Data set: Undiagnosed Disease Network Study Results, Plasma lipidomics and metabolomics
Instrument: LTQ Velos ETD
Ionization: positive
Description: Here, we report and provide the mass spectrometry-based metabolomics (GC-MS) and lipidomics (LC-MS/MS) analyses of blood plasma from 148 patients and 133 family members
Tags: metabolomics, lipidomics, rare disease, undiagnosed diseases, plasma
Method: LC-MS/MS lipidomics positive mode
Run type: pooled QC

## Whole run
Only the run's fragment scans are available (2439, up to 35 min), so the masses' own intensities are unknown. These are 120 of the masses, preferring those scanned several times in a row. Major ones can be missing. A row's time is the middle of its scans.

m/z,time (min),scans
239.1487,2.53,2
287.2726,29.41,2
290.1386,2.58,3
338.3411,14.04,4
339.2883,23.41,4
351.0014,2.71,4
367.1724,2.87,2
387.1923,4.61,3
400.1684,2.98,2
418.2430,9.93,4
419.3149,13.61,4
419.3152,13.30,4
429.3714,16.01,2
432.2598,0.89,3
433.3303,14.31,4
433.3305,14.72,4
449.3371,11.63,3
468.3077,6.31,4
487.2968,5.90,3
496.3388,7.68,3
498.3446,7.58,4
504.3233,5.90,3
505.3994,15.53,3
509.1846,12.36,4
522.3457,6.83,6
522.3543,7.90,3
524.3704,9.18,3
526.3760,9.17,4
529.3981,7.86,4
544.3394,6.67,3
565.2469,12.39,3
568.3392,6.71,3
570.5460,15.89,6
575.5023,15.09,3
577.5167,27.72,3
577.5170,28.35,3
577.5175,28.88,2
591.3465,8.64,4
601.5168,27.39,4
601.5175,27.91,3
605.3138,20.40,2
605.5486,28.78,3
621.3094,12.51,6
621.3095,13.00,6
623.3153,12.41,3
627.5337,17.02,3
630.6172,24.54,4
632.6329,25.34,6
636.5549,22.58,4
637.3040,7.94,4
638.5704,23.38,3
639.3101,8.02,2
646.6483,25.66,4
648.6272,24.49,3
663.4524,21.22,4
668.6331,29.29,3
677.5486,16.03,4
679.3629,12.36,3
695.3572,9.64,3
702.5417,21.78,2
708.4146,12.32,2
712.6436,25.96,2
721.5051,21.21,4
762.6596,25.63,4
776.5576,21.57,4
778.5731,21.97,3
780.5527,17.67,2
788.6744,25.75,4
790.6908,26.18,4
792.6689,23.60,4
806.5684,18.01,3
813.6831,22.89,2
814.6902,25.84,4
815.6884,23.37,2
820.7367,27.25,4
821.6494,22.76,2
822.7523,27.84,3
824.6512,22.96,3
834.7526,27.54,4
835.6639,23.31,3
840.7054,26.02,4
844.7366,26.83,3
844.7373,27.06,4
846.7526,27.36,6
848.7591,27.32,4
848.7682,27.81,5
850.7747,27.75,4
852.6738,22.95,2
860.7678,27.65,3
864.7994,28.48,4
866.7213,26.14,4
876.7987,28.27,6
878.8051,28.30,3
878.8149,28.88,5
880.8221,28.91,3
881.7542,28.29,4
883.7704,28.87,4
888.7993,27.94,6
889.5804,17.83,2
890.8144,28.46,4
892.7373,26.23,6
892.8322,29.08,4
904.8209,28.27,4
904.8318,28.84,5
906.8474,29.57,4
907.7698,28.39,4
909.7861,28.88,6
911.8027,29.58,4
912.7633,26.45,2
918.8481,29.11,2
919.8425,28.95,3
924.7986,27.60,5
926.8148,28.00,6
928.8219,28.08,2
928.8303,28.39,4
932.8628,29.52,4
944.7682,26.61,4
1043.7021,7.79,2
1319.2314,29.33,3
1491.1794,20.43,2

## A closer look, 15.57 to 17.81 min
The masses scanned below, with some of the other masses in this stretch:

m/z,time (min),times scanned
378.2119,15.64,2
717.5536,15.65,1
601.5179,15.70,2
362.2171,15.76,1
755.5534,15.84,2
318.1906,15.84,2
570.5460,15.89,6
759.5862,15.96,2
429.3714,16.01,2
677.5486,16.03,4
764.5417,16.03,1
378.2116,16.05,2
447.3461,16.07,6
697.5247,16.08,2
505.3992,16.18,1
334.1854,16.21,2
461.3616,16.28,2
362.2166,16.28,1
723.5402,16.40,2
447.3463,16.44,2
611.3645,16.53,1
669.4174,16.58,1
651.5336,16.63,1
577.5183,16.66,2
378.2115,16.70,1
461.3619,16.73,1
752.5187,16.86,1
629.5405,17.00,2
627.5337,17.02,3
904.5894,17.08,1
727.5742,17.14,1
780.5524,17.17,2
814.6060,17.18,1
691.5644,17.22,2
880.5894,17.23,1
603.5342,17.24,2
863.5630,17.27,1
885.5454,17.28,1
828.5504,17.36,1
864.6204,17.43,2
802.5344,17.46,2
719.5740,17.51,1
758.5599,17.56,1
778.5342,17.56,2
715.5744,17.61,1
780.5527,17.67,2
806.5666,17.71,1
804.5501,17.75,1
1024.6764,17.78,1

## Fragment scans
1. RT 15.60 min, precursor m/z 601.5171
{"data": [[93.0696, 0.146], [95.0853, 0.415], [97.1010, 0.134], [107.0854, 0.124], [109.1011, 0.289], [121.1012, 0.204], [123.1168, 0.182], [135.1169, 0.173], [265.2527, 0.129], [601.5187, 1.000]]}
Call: Likely formula C39H70O5 ([M+H-H2O]+, ion C39H69O4+).
Fragment ions:
93.0696 = C7H9+
95.0853 = C7H11+
97.1010 = C7H13+
107.0854 = C8H11+
109.1011 = C8H13+
121.1012 = C9H13+
123.1168 = C9H15+
135.1169 = C10H15+
265.2527 = C18H33O+
601.5187 = C39H69O4+ (precursor)

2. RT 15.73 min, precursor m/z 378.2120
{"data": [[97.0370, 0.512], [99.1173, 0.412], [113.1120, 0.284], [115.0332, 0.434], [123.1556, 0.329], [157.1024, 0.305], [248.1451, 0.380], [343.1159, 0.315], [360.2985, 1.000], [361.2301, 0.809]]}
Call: Fragments with one fitting formula: 99.1173 C7H15+.

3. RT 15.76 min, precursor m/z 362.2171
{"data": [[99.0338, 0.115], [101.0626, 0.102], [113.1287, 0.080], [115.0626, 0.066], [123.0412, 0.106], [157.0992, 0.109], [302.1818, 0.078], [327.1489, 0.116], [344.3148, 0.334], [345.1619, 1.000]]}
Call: The ion is C17H32NO7+. A better scan would help confirm this.

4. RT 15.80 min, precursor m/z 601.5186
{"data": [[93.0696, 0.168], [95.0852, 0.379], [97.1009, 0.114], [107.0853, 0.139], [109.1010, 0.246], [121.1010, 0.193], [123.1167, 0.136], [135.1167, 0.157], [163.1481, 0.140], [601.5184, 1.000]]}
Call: Likely formula C39H70O5 ([M+H-H2O]+, ion C39H69O4+).
Fragment ions:
93.0696 = C7H9+
95.0852 = C7H11+
97.1009 = C7H13+
107.0853 = C8H11+
109.1010 = C8H13+
121.1010 = C9H13+
123.1167 = C9H15+
135.1167 = C10H15+
163.1481 = C12H19+
601.5184 = C39H69O4+ (precursor)

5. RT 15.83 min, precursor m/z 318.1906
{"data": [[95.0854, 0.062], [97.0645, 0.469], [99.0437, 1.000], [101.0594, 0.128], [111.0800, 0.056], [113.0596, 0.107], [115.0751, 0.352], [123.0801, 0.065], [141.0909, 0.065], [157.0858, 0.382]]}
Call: Likely formula C15H24O6 ([M+NH4]+, ion C15H28NO6+).
Fragment ions:
95.0854 = C7H11+
97.0645 = C6H9O+
99.0437 = C5H7O2+
101.0594 = C5H9O2+
111.0800 = C7H11O+
113.0596 = C6H9O2+
115.0751 = C6H11O2+
123.0801 = C8H11O+ (C7H17NO5 lost)
141.0909 = C8H13O2+ (C7H15NO4 lost)
157.0858 = C8H13O3+ (C7H15NO3 lost)
Structure candidates for C15H24O6 [M+NH4]+, most likely first:
CC=COC1C(C2COC(C)(C)O2)OC2OC(C)(C)OC21 0.11
none of these 0.89

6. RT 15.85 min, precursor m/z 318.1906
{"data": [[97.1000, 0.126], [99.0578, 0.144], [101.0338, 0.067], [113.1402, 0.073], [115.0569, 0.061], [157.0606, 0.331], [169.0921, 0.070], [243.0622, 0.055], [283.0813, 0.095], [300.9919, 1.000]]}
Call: The ion is C15H28NO6+. A better scan would help confirm this. Much of the strong signal is not assigned to this ion.

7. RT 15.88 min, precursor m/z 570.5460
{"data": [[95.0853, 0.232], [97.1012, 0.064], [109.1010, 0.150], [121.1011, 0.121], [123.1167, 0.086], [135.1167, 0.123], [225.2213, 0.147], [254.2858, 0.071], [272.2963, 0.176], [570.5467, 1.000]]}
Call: Fragments with one fitting formula: 135.1167 C10H15+, 123.1167 C9H15+, 121.1011 C9H13+, 109.1010 C8H13+, 97.1012 C7H13+, 95.0853 C7H11+.

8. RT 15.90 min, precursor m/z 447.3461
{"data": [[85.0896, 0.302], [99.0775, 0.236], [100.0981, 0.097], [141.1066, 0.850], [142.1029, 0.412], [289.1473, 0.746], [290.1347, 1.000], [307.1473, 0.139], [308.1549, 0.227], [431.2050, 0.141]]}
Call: Best ion formula, uncertain: C28H47O4+. A better scan would help confirm this. Much of the strong signal is not assigned to this ion.

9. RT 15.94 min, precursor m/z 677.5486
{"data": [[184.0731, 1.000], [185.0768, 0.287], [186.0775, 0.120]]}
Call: Best ion formula, uncertain: C37H76N2O6P+. What was isolated is the M+2 isotope of that ion.

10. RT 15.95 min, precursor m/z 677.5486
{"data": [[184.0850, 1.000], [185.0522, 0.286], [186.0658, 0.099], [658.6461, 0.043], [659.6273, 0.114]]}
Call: Best ion formula, uncertain: C37H76N2O6P+. What was isolated is the M+2 isotope of that ion.

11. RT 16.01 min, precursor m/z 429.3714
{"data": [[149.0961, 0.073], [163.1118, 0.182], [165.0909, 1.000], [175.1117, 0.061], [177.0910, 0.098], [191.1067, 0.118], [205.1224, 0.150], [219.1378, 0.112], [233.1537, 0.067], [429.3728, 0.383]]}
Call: The ion is C29H49O2+. Likely class: Prenol lipids.
Fragment ions:
149.0961 = C10H13O+
163.1118 = C11H15O+
165.0909 = C10H13O2+
175.1117 = C12H15O+
177.0910 = C11H13O2+
191.1067 = C12H15O2+
205.1224 = C13H17O2+
219.1378 = C14H19O2+
233.1537 = C15H21O2+ (C14H28 lost)
429.3728 = C29H49O2+ (precursor)

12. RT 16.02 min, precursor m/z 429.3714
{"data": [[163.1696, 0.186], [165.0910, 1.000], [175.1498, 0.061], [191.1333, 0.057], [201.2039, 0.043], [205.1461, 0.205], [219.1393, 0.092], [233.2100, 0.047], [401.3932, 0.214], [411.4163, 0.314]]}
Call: Best ion formula, uncertain: C29H49O2+.
Fragment ions:
165.0910 = C10H13O2+

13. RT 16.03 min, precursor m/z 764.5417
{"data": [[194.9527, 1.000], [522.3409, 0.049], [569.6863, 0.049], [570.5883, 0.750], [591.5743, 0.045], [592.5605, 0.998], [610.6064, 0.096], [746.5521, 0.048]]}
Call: Best ion formula, uncertain: C40H79NO10P+. A better scan would help confirm this.

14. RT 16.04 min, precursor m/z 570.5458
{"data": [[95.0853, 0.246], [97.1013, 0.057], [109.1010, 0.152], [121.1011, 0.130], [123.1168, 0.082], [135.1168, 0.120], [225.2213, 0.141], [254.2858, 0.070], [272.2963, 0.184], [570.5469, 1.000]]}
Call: Fragments with one fitting formula: 135.1168 C10H15+, 123.1168 C9H15+, 121.1011 C9H13+, 109.1010 C8H13+, 97.1013 C7H13+, 95.0853 C7H11+.

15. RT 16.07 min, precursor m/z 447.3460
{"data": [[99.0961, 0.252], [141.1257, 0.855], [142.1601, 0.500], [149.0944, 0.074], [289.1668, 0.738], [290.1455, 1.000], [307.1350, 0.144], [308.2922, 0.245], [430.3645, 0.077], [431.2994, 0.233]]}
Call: Best ion formula, uncertain: C28H47O4+. A better scan would help confirm this. Much of the strong signal is not assigned to this ion.

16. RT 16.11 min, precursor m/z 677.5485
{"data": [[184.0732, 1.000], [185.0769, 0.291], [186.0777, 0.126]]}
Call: Best ion formula, uncertain: C37H76N2O6P+. What was isolated is the M+2 isotope of that ion.

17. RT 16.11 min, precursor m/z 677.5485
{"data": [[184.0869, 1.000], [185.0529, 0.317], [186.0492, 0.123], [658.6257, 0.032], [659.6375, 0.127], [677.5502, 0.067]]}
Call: Best ion formula, uncertain: C37H76N2O6P+. What was isolated is the M+2 isotope of that ion.

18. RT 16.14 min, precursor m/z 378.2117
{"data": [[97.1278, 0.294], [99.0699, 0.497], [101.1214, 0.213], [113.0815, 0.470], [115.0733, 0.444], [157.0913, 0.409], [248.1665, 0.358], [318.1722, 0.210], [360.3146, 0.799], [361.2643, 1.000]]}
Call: Best ion formula, uncertain: C17H32NO8+. A better scan would help confirm this.

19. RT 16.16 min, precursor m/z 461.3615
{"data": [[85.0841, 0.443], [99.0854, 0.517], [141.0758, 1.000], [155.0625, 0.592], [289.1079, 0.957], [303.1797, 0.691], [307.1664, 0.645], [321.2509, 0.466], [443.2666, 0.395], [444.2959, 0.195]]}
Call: Best ion formula, uncertain: C29H49O4+. A better scan would help confirm this. Much of the strong signal is not assigned to this ion.

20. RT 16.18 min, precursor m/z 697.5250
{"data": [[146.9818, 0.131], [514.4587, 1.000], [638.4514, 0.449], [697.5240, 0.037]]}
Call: [M+Na]+ of SM 32:1;O2, C37H75N2O6P.
Fragment ions:
146.9818 = C2H5NaO4P+
514.4587 = C32H61NNaO2+ (C5H14NO4P lost)
638.4514 = C34H66NNaO6P+ (C3H9N lost)
697.5240 = C37H75N2NaO6P+ (precursor)

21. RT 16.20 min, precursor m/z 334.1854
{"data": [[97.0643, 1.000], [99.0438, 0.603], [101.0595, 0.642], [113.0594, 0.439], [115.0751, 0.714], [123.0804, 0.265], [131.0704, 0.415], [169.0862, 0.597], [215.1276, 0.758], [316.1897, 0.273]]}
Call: Best ion formula, uncertain: C15H28NO7+. This spectrum alone may not be enough to confirm it.
Fragment ions:
97.0643 = C6H9O+
99.0438 = C5H7O2+
101.0595 = C5H9O2+
113.0594 = C6H9O2+
115.0751 = C6H11O2+
123.0804 = C8H11O+
131.0704 = C6H11O3+
169.0862 = C9H13O3+ (C6H15NO4 lost)
215.1276 = C11H19O4+ (C4H9NO3 lost)

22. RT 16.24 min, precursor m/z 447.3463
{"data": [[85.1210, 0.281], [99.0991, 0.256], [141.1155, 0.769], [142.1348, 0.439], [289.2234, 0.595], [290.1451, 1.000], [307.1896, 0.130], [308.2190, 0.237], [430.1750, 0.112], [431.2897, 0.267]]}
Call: Best ion formula, uncertain: C28H47O4+. A better scan would help confirm this. Much of the strong signal is not assigned to this ion.

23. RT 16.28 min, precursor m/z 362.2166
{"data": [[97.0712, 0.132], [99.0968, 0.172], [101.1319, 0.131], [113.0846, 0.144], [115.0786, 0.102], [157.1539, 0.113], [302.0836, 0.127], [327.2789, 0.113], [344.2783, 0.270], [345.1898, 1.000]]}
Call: The ion is C17H32NO7+. A better scan would help confirm this.

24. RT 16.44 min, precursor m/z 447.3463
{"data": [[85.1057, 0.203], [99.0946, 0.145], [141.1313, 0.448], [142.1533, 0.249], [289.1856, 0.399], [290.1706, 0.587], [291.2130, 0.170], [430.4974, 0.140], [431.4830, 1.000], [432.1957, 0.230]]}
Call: Best ion formula, uncertain: C28H47O4+. Much of the strong signal is not assigned to this ion.

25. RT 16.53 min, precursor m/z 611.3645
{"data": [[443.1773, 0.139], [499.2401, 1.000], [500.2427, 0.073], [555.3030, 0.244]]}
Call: Best ion formula, uncertain: C40H52O3P+. Likely class: Benzene and substituted derivatives.
Fragment ions:
443.1773 = C28H28O3P+ (C12H24 lost)
499.2401 = C32H36O3P+ (C8H16 lost)
555.3030 = C36H44O3P+ (C4H8 lost)
Structure candidates for C40H51O3P [M+H]+, most likely first:
CC(C)(C)c1ccc(OP(Oc2ccc(-c3ccccc3)cc2)Oc2ccc(C(C)(C)C)cc2C(C)(C)C)c(C(C)(C)C)c1 (in silico) 0.10
none of these 0.90

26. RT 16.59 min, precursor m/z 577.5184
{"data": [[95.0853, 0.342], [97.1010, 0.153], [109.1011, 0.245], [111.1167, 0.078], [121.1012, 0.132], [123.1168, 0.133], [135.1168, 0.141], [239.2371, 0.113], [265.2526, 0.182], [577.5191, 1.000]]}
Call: The ion is C37H69O4+. Likely class: Glycerolipids.
Fragment ions:
95.0853 = C7H11+
97.1010 = C7H13+
109.1011 = C8H13+
111.1167 = C8H15+
121.1012 = C9H13+
123.1168 = C9H15+
135.1168 = C10H15+
239.2371 = C16H31O+
265.2526 = C18H33O+
577.5191 = C37H69O4+ (precursor)

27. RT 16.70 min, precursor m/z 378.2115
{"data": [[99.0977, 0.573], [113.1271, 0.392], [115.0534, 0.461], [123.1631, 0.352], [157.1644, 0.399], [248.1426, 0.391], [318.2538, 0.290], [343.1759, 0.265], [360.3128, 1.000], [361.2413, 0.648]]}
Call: Neutral losses: H2O + NH3 to 343.1759. Fragments with one fitting formula: 115.0534 C9H7+.

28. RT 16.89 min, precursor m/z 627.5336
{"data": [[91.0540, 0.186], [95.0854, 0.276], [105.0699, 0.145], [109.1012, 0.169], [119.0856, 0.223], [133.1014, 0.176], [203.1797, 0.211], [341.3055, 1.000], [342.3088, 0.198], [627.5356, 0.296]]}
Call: Best ion formula, uncertain: C41H71O4+.
Fragment ions:
91.0540 = C7H7+
95.0854 = C7H11+
105.0699 = C8H9+
109.1012 = C8H13+
119.0856 = C9H11+
133.1014 = C10H13+
203.1797 = C15H23+
341.3055 = C21H41O3+
627.5356 = C41H71O4+ (precursor)

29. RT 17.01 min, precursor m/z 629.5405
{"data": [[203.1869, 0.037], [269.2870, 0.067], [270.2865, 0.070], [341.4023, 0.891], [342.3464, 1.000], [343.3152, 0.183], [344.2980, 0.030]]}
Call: Best ion formula, uncertain: C41H71O4+. What was isolated is the M+2 isotope of that ion.

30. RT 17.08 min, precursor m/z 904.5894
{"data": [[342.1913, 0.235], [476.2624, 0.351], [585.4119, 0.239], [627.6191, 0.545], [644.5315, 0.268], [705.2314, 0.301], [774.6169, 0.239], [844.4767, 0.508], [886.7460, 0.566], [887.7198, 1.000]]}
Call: Best ion formula, uncertain: C47H87NO13P+.

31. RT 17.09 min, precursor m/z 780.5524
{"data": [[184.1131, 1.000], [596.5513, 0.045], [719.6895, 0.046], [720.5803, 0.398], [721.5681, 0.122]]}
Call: Best ion formula, uncertain: C44H79NO8P+.

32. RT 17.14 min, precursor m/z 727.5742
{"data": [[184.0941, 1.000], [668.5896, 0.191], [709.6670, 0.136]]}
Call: Best ion formula, uncertain: C41H80N2O6P+. A better scan would help confirm this.

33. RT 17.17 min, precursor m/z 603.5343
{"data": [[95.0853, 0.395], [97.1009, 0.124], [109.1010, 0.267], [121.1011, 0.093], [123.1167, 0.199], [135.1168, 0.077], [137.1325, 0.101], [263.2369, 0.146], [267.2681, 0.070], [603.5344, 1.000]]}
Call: Likely formula C39H72O5 ([M+H-H2O]+, ion C39H71O4+). Likely class: Glycerolipids.
Fragment ions:
95.0853 = C7H11+
97.1009 = C7H13+
109.1010 = C8H13+
121.1011 = C9H13+
123.1167 = C9H15+
135.1168 = C10H15+
137.1325 = C10H17+
263.2369 = C18H31O+
267.2681 = C18H35O+
603.5344 = C39H71O4+ (precursor)

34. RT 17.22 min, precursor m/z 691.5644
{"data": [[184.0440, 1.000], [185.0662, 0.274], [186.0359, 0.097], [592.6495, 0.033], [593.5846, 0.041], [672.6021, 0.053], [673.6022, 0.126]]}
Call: Reads as inorganic or metal-containing ion. A better scan would help confirm this.

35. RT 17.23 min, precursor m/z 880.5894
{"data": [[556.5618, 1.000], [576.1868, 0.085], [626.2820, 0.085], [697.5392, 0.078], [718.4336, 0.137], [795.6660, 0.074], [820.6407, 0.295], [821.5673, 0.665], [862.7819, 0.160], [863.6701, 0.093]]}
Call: Best ion formula, uncertain: C45H87NO13P+. A better scan would help confirm this.

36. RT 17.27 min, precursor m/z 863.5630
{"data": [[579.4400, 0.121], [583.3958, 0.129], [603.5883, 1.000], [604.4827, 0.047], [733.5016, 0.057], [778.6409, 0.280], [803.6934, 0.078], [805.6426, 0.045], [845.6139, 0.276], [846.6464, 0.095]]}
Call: Likely formula C45H83O13P ([M+H]+, ion C45H84O13P+). A better scan would help confirm this.
Fragment ions:
579.4400 = C31H64O7P+
583.3958 = C29H60O9P+
603.5883 = C44H75+
733.5016 = C39H74O10P+ (C6H10O3 lost)

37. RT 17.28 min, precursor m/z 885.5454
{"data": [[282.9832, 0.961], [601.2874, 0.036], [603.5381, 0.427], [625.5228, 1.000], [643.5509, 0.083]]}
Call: Elutes with scan 36, and the two masses fit one molecule, C45H83O13P, as [M+H]+ there and [M+Na]+ here. So this ion is probably C45H83NaO13P+.

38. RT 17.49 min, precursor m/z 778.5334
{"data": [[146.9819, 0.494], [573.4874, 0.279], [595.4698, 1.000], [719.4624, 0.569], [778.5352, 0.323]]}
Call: Best ion formula, uncertain: C42H78NNaO8P+.
Fragment ions:
146.9819 = C2H5NaO4P+
719.4624 = C39H69NaO8P+ (C3H9N lost)
778.5352 = C42H78NNaO8P+ (precursor)

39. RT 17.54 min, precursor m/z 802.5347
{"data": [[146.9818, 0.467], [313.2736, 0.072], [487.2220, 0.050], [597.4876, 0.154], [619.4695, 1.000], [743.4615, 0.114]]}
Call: Likely formula C44H78NO8P ([M+Na]+, ion C44H78NNaO8P+).
Fragment ions:
146.9818 = C2H5NaO4P+
313.2736 = C19H37O3+
487.2220 = C25H37NaO6P+
743.4615 = C41H69NaO8P+ (C3H9N lost)

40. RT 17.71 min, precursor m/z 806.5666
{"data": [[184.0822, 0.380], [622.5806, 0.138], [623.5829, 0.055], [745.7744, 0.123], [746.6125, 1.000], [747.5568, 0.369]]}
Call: Best ion formula, uncertain: C46H81NO8P+. Much of the strong signal is not assigned to this ion.

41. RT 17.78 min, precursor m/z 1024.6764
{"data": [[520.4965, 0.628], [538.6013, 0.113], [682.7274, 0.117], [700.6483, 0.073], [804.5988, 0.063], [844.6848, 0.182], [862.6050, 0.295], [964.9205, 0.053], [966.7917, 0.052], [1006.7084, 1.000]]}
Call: Best ion formula, uncertain: C52H98NO18+. A better scan would help confirm this. Much of the strong signal is not assigned to this ion.

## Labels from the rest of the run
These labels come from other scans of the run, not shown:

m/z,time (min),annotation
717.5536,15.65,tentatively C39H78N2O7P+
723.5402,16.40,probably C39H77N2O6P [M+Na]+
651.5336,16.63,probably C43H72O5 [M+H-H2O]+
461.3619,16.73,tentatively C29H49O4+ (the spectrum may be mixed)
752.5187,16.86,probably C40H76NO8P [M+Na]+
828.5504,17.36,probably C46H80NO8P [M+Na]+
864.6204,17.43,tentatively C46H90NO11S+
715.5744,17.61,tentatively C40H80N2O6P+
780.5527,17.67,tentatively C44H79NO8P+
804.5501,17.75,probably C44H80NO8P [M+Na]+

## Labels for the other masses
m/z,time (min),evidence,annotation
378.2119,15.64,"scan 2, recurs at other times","not assigned (perhaps background, or a peak's tail)"
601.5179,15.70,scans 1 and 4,probably C39H70O5 [M+H-H2O]+
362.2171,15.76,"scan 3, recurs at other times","probably C17H32NO7+ (perhaps background, or a peak's tail)"
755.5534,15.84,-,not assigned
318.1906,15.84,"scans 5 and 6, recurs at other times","probably C15H24O6 [M+NH4]+ (perhaps background, or a peak's tail)"
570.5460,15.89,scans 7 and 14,not assigned
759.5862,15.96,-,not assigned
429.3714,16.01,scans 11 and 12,C29H49O2+
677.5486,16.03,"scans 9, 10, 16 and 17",perhaps an isotope peak of C37H76N2O6P+
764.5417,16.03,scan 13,tentatively C40H79NO10P+
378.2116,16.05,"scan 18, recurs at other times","tentatively C17H32NO8+ (perhaps background, or a peak's tail)"
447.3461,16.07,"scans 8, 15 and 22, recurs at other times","tentatively C28H47O4+ (the spectrum may be mixed) (perhaps background, or a peak's tail)"
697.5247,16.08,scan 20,"SM 32:1;O2, C37H75N2O6P [M+Na]+"
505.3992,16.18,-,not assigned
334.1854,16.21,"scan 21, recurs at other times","tentatively C15H28NO7+ (perhaps background, or a peak's tail)"
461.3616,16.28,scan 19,tentatively C29H49O4+ (the spectrum may be mixed)
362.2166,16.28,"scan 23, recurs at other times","probably C17H32NO7+ (perhaps background, or a peak's tail)"
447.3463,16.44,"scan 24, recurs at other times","tentatively C28H47O4+ (the spectrum may be mixed) (perhaps background, or a peak's tail)"
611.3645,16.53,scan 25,tentatively C40H52O3P+
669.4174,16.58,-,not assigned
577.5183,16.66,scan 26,C37H69O4+
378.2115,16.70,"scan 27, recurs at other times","not assigned (perhaps background, or a peak's tail)"
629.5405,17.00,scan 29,perhaps an isotope peak of C41H71O4+
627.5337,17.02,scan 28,tentatively C41H71O4+
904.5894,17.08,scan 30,tentatively C47H87NO13P+
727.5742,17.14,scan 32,tentatively C41H80N2O6P+
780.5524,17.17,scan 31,tentatively C44H79NO8P+
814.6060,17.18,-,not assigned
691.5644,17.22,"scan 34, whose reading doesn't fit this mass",not assigned
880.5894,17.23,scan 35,tentatively C45H87NO13P+
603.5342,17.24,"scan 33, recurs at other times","probably C39H72O5 [M+H-H2O]+ (perhaps background, or a peak's tail)"
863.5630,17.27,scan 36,probably C45H83O13P [M+H]+
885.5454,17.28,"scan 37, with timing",probably [M+Na]+ of the molecule that gives 863.5630 (C45H83O13P)
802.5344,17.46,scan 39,probably C44H78NO8P [M+Na]+
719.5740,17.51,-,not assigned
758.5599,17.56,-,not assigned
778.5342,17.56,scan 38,tentatively C42H78NNaO8P+
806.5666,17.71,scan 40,tentatively C46H81NO8P+ (the spectrum may be mixed)
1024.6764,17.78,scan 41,tentatively C52H98NO18+ (the spectrum may be mixed)

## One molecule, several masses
- At 17.27 min, 2 masses probably come from one molecule, C45H83O13P: 863.5630 [M+H]+ and 885.5454 [M+Na]+.